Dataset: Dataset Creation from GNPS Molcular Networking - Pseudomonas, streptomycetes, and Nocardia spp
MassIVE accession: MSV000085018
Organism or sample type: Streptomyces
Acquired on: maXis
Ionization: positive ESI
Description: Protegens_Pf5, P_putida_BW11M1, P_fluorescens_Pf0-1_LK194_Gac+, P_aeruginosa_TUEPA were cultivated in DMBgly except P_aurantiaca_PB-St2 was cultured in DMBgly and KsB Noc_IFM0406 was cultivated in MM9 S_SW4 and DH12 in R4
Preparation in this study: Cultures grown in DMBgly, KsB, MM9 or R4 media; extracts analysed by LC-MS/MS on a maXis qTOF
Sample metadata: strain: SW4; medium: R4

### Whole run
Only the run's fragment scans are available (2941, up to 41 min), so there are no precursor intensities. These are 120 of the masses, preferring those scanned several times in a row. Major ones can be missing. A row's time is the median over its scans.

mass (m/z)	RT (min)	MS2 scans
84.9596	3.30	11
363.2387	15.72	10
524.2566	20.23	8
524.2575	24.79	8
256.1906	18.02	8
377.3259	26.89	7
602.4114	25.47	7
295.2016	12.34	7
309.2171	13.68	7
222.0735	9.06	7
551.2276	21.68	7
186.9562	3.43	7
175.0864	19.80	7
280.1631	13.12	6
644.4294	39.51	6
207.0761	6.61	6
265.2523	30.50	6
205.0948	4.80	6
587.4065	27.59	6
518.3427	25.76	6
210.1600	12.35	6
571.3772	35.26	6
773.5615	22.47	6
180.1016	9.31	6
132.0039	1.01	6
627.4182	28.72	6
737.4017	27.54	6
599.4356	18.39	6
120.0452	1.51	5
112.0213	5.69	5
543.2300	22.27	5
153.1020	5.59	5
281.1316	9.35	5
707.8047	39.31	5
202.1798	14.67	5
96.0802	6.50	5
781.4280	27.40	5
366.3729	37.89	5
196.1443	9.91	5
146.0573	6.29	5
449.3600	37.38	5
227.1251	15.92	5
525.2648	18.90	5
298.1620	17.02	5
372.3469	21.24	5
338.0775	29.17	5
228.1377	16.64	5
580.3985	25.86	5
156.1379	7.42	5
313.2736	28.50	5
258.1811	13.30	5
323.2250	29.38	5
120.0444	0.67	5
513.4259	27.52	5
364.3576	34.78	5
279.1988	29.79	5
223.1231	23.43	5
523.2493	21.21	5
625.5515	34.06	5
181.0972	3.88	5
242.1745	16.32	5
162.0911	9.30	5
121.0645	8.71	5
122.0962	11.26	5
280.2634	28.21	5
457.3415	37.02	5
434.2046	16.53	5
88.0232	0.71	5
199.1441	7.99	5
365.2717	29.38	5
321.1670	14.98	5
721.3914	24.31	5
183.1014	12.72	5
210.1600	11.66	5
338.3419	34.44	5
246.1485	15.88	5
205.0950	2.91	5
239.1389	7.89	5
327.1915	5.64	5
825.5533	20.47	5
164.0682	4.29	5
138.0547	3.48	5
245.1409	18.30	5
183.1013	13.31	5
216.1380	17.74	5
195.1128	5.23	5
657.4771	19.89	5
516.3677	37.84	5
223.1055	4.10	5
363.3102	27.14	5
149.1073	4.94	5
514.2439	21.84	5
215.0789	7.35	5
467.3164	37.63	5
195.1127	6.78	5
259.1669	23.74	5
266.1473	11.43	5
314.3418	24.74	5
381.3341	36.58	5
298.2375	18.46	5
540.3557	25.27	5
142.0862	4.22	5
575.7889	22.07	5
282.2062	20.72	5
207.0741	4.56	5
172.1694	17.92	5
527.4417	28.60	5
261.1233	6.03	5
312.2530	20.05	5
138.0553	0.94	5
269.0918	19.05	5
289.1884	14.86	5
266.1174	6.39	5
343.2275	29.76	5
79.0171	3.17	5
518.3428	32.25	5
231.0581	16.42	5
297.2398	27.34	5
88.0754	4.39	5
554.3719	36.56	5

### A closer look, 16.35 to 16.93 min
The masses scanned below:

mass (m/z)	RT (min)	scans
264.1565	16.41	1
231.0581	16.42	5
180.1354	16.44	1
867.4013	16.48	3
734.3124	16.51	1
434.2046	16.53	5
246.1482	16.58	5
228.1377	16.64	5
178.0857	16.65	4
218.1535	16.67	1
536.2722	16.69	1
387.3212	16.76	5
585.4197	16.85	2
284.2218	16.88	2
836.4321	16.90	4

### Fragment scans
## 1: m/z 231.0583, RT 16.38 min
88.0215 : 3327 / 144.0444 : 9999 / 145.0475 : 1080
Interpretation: [M+H]+ of C12H10N2OS; best candidate, uncertain: 3-(4,5-dihydro-1,3-thiazole-2-carbonyl)-1H-indole, O=C(C1=NCCS1)c1c[nH]c2ccccc12. (p = 0.56). Class: Indoles and derivatives.
Possible structures for C12H10N2OS [M+H]+ (probability): 3-(4,5-dihydro-1,3-thiazole-2-carbonyl)-1H-indole, O=C(C1=NCCS1)c1c[nH]c2ccccc12 (56%); not listed (44%)

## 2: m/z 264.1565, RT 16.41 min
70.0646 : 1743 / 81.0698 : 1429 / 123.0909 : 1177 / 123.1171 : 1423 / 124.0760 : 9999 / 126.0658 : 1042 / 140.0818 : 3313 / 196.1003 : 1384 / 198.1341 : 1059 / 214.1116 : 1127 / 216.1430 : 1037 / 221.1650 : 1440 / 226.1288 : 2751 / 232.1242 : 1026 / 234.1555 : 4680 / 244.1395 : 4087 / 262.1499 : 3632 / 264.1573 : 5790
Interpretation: Ion formula C13H23NNaO3+; adduct and structure open. This ion alone may not settle the call.

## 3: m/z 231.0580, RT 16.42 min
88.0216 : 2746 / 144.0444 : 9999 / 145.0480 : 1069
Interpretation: Assigned product ions: 144.0444 C9H6NO+, 88.0216 C3H6NS+. [M+H]+ of C12H10N2OS; best candidate, uncertain: 3-(4,5-dihydro-1,3-thiazole-2-carbonyl)-1H-indole, O=C(C1=NCCS1)c1c[nH]c2ccccc12. (p = 0.56). Class: Indoles and derivatives.
Possible structures for C12H10N2OS [M+H]+ (probability): 3-(4,5-dihydro-1,3-thiazole-2-carbonyl)-1H-indole, O=C(C1=NCCS1)c1c[nH]c2ccccc12 (56%); not listed (44%)

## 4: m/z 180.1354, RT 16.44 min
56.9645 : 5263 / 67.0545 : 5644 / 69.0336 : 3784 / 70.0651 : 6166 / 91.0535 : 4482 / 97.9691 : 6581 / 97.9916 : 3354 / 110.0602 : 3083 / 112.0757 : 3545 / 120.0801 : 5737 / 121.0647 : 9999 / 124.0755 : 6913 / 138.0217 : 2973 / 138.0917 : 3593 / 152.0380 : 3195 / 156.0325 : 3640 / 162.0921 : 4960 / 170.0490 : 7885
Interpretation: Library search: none. No confident formula. Low-mass fragments fit 70.0651 C4H8N+.

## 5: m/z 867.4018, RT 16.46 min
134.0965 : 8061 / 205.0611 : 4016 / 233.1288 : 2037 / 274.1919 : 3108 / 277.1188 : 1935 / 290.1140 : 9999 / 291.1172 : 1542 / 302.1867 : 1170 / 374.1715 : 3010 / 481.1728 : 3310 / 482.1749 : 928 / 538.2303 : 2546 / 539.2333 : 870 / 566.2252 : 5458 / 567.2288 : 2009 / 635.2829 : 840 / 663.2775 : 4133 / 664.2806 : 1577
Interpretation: [M+H]+ of C45H54N8O10. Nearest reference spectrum Pristinamycin IA, CCC1NC(=O)C(NC(=O)c2ncccc2O)C(C)OC(=O)C(c2ccccc2)NC(=O)C2CC(=O)CCN2C(=O)C(Cc2ccc(N(C)C)cc2)N(C)C(=O)C2CCCN2C1=O; the fit is partial, so an isomer is as likely. (Organic acids and derivatives > Peptidomimetics)

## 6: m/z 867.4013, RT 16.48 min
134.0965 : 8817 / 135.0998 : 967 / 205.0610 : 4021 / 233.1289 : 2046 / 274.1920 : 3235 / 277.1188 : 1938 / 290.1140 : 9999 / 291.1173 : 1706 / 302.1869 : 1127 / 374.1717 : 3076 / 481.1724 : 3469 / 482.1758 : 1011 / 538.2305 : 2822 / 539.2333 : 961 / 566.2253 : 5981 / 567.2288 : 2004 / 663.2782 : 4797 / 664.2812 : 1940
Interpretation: Assigned product ions: 663.2782 C33H39N6O9+, 566.2253 C28H32N5O8+, 290.1140 C14H16N3O4+, 134.0965 C9H12N+. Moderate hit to Pristinamycin IA, C1CCC2C(=O)N(C)C(Cc3ccc(N(C)C)cc3)C(=O)N3CCC(=O)CC3C(=O)NC(c3ccccc3)C(=O)OC(C)C(NC(=O)c3ncccc3O)C(=O)NC(CC)C(=O)N12; C45H54N8O10 as [M+H]+. The formula is firmer than the structure. Compound class: Peptidomimetics.

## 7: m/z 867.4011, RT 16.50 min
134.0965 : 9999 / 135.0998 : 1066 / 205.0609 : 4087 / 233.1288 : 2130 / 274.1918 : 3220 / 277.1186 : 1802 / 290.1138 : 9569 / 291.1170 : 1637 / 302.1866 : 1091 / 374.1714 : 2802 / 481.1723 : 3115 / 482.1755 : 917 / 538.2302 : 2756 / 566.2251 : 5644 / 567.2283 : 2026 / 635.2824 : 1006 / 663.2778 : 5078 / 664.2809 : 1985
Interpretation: Assigned product ions: 566.2251 C28H32N5O8+, 290.1138 C14H16N3O4+, 205.0609 C10H9N2O3+, 134.0965 C9H12N+. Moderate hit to Pristinamycin IA, CCC1NC(=O)C(NC(=O)c2ncccc2O)C(C)OC(=O)C(c2ccccc2)NC(=O)C2CC(=O)CCN2C(=O)C(Cc2ccc(N(C)C)cc2)N(C)C(=O)C2CCCN2C1=O; C45H54N8O10 as [M+H]+. The formula is firmer than the structure. (Organic acids and derivatives > Peptidomimetics)

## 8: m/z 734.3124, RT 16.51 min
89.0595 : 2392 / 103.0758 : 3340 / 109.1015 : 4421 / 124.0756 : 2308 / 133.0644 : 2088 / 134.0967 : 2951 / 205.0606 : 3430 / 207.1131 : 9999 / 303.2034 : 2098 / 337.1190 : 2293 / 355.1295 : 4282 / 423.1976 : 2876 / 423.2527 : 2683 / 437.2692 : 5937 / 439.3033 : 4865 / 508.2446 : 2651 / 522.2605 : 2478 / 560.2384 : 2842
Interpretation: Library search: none. No confident formula. Low-mass fragments fit 134.0967 C9H12N+, 124.0756 C7H10NO+, 109.1015 C8H13+, 103.0758 C5H11O2+, 89.0595 C4H9O2+.

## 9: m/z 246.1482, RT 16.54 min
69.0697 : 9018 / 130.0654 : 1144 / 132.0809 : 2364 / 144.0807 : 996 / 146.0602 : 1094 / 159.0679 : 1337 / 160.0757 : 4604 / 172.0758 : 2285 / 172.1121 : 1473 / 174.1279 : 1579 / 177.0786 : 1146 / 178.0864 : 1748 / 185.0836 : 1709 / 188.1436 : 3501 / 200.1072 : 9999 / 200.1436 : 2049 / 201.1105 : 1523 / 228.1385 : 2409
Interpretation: Fragment formulas: 228.1385 C15H18NO+, 200.1072 C13H14NO+, 188.1436 C13H18N+, 160.0757 C10H10NO+, 132.0809 C9H10N+, 69.0697 C5H9+. Ion formula C15H20NO2+; adduct and structure open. (p = 1.00)

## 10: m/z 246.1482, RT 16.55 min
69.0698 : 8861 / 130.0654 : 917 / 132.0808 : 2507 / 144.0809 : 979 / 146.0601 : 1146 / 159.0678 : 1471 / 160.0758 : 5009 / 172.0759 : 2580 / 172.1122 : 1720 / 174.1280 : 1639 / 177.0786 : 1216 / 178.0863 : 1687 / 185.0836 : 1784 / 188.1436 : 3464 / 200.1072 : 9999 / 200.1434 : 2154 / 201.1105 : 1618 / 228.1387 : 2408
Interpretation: Ion formula C15H20NO2+; adduct and structure open. (p = 1.00)

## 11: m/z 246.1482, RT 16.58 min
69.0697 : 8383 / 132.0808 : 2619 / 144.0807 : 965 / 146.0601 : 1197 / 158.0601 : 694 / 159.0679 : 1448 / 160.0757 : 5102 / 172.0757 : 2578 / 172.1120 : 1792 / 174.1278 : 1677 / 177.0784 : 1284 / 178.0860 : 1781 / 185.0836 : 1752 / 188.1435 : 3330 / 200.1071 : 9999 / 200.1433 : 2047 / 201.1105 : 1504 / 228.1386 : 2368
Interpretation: Ion formula C15H20NO2+; adduct and structure open. (p = 1.00)

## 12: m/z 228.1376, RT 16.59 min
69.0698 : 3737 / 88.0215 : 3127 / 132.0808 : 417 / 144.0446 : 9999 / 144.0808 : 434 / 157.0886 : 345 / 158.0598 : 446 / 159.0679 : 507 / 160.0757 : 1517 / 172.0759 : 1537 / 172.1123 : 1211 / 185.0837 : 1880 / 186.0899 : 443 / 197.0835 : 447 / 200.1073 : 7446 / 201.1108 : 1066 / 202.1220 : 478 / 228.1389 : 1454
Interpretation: Peaks explained: 200.1073 C13H14NO+, 144.0446 C9H6NO+. Ion formula C15H18NO+; adduct and structure open. (p = 0.95)

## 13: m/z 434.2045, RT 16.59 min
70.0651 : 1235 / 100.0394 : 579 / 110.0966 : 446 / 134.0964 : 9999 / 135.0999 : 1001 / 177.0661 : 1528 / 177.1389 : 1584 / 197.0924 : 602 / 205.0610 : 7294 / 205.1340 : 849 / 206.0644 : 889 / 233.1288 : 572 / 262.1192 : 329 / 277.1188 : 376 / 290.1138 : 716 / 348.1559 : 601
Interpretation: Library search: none. No confident formula. Low-mass fragments fit 134.0964 C9H12N+, 100.0394 C4H6NO2+, 70.0651 C4H8N+.

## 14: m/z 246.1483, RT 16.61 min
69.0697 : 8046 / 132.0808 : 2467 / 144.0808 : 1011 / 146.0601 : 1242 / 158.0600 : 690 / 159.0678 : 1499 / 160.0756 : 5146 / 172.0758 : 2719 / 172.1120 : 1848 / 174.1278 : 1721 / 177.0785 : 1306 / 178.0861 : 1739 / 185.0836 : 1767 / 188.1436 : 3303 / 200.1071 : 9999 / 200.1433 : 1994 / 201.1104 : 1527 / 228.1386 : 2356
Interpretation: Ion formula C15H20NO2+; adduct and structure open. (p = 1.00)

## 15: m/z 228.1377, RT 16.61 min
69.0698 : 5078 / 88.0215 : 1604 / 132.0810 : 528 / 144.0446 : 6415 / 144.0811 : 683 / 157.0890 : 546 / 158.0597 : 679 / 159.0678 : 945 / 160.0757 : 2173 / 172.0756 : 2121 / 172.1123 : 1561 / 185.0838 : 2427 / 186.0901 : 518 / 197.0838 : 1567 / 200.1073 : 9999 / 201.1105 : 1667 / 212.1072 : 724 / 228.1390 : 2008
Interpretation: Peaks explained: 200.1073 C13H14NO+, 160.0757 C10H10NO+, 144.0446 C9H6NO+, 69.0698 C5H9+. Ion formula C15H18NO+; adduct and structure open. (p = 0.95)

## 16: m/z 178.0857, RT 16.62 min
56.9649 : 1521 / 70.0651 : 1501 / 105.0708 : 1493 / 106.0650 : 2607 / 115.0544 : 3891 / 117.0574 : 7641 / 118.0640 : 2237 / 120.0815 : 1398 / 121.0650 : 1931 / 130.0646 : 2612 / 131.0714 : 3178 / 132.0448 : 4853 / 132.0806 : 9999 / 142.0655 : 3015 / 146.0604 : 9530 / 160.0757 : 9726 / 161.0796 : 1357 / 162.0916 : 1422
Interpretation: Ion formula C10H12NO2+; adduct and structure open. (p = 0.99)

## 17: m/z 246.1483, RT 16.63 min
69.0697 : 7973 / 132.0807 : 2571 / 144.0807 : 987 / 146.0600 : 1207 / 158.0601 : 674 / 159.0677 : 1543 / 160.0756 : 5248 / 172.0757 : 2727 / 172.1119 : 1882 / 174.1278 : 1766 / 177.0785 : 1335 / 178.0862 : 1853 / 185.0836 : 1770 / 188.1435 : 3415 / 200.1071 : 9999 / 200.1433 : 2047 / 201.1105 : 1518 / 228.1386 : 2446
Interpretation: Fragments: 200.1071 C13H14NO+, 188.1435 C13H18N+, 160.0756 C10H10NO+, 69.0697 C5H9+. Ion formula C15H20NO2+; adduct and structure open. (p = 1.00)

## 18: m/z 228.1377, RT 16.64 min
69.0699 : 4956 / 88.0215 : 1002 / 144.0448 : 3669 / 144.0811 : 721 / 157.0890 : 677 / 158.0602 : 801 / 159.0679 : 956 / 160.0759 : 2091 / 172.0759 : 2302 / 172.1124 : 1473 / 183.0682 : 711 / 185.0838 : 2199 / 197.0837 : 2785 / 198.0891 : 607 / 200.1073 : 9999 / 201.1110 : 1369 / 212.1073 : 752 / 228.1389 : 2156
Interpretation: Fragments: 200.1073 C13H14NO+, 144.0448 C9H6NO+, 69.0699 C5H9+. Ion formula C15H18NO+; adduct and structure open. (p = 0.95)

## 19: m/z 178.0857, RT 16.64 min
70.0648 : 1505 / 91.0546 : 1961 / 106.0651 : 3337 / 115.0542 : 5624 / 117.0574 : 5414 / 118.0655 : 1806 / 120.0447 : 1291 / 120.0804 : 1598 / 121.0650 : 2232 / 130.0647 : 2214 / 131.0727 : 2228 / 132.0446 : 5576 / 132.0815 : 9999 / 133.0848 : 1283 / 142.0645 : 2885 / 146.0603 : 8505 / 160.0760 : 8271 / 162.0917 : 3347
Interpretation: Ion formula C10H12NO2+; adduct and structure open. (p = 1.00)

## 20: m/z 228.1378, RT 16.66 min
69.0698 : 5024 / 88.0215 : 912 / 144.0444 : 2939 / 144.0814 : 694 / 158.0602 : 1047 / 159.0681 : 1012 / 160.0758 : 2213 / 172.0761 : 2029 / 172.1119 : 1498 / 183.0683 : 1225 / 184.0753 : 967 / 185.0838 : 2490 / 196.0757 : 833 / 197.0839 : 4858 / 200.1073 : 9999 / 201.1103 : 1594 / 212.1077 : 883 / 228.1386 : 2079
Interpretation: Ion formula C15H18NO+; adduct and structure open. (p = 0.95)

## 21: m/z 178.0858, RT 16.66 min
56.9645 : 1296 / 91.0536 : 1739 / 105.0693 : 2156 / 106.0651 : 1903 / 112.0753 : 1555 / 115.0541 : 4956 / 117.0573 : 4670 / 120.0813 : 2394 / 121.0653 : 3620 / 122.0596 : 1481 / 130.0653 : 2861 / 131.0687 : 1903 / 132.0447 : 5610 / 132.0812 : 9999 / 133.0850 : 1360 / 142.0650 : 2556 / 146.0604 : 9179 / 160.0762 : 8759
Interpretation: Ion formula C10H12NO2+; adduct and structure open. (p = 1.00)

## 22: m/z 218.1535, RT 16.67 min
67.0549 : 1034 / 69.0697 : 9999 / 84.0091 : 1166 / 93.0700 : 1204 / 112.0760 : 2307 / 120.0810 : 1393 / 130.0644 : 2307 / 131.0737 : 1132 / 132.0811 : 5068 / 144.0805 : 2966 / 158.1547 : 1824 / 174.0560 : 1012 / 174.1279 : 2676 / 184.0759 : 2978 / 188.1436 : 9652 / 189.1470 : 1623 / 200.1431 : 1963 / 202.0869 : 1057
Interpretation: Fragments: 188.1436 C13H18N+, 174.1279 C12H16N+, 144.0805 C10H10N+, 132.0811 C9H10N+, 112.0760 C6H10NO+, 69.0697 C5H9+. Likely formula C14H19NO ([M+H]+, ion C14H20NO+). (p = 0.86).
Possible structures for C14H19NO [M+H]+ (probability): CC(C)=CCc1ccc2c(c1)C(O)CCN2 (in silico) (9%); 3-(2-piperidin-1-ylphenyl)prop-2-en-1-ol, OCC=Cc1ccccc1N1CCCCC1 (5%); not listed (86%)

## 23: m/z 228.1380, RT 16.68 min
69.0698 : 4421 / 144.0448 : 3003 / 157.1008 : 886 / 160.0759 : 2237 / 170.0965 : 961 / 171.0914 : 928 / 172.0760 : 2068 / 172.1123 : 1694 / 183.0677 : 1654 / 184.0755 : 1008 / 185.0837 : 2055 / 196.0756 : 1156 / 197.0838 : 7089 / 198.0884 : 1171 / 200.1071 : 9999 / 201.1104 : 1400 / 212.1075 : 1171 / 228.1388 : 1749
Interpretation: Ion formula C15H18NO+; adduct and structure open. (p = 0.95)

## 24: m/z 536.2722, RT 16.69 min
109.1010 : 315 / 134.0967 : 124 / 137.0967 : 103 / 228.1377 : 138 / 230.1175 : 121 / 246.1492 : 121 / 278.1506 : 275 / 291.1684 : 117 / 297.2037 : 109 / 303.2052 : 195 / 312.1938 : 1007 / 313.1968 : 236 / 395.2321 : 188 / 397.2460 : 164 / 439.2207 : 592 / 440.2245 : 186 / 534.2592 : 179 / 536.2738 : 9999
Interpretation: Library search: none. No confident formula. Low-mass fragments fit 137.0967 C9H13O+, 134.0967 C9H12N+, 109.1010 C8H13+.

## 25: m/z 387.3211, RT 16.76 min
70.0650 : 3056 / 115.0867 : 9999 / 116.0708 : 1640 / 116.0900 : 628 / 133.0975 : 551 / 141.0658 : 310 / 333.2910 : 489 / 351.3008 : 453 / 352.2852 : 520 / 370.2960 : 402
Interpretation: Tentatively 3-hydroxyhexadecanoyl ornithine, CCCCCCCCCCCCCC(O)CC(=O)NC(CCCN)C(=O)O or a related isomer (C21H42N2O4, [M+H]+). (p = 0.55) Class: Carboxylic acids and derivatives.

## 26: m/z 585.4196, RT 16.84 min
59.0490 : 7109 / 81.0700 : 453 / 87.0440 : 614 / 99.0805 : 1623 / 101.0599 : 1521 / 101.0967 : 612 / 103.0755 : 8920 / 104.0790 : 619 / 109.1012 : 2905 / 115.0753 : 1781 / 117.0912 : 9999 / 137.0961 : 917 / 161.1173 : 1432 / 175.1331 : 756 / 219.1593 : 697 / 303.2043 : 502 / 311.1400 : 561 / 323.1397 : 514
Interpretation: Likely formula C29H60O11 ([M+H]+, ion C29H61O11+). (p = 0.82).
Possible structures for C29H60O11 [M+H]+ (probability): CCOCC(O)COC(C)COC(C)COC(C)COC(C)COC(C)COC(C)COC(C)COC(C)CO (16%); CC(O)COC(C)COC(C)COC(C)COC(C)COC(C)COC(C)COC(C)COC(C)COCCO (in silico) (9%); CC(CO)OCC(C)OCC(C)OCC(C)OCC(C)OCC(C)OCC(C)OCC(C)OCC(C)OCCO (in silico) (3%); not listed (72%)

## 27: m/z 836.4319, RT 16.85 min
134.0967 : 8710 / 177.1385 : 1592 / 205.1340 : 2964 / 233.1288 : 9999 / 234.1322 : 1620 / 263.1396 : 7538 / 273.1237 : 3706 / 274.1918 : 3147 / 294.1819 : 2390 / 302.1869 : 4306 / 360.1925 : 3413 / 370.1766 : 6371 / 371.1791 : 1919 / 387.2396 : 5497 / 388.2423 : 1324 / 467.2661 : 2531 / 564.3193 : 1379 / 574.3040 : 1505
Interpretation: Fragments: 370.1766 C20H24N3O4+, 263.1396 C14H19N2O3+, 233.1288 C13H17N2O2+, 134.0967 C9H12N+. Likely formula C46H57N7O8 ([M+H]+, ion C46H58N7O8+). (p = 0.97) Class: Peptidomimetics.

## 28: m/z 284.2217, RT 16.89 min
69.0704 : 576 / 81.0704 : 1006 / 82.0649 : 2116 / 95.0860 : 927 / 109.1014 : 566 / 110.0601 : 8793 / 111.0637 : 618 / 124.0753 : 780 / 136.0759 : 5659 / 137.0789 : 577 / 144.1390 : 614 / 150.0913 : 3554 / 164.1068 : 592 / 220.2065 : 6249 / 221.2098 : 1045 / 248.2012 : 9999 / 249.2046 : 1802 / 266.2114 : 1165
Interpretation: Fragments: 248.2012 C16H26NO+, 220.2065 C15H26N+, 110.0601 C6H8NO+. Likely formula C16H29NO3 ([M+H]+, ion C16H30NO3+). (p = 0.96)

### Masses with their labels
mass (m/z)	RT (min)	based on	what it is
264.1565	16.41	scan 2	probably C13H23NNaO3+
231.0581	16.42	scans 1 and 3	tentatively 3-(4,5-dihydro-1,3-thiazole-2-carbonyl)-1H-indole, C12H10N2OS [M+H]+
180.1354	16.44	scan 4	not assigned
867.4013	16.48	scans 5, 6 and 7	tentatively Pristinamycin IA or an isomer, C45H54N8O10 [M+H]+
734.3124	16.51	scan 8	not assigned
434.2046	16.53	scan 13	not assigned
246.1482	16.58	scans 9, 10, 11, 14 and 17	C15H20NO2+
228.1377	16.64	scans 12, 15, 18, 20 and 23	C15H18NO+
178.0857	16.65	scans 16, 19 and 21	C10H12NO2+
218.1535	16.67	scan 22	probably C14H19NO [M+H]+
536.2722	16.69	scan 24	not assigned
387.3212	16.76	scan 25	tentatively 3-hydroxyhexadecanoyl ornithine or an isomer, C21H42N2O4 [M+H]+
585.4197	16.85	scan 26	probably C29H60O11 [M+H]+
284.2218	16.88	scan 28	probably C16H29NO3 [M+H]+
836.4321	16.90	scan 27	probably C46H57N7O8 [M+H]+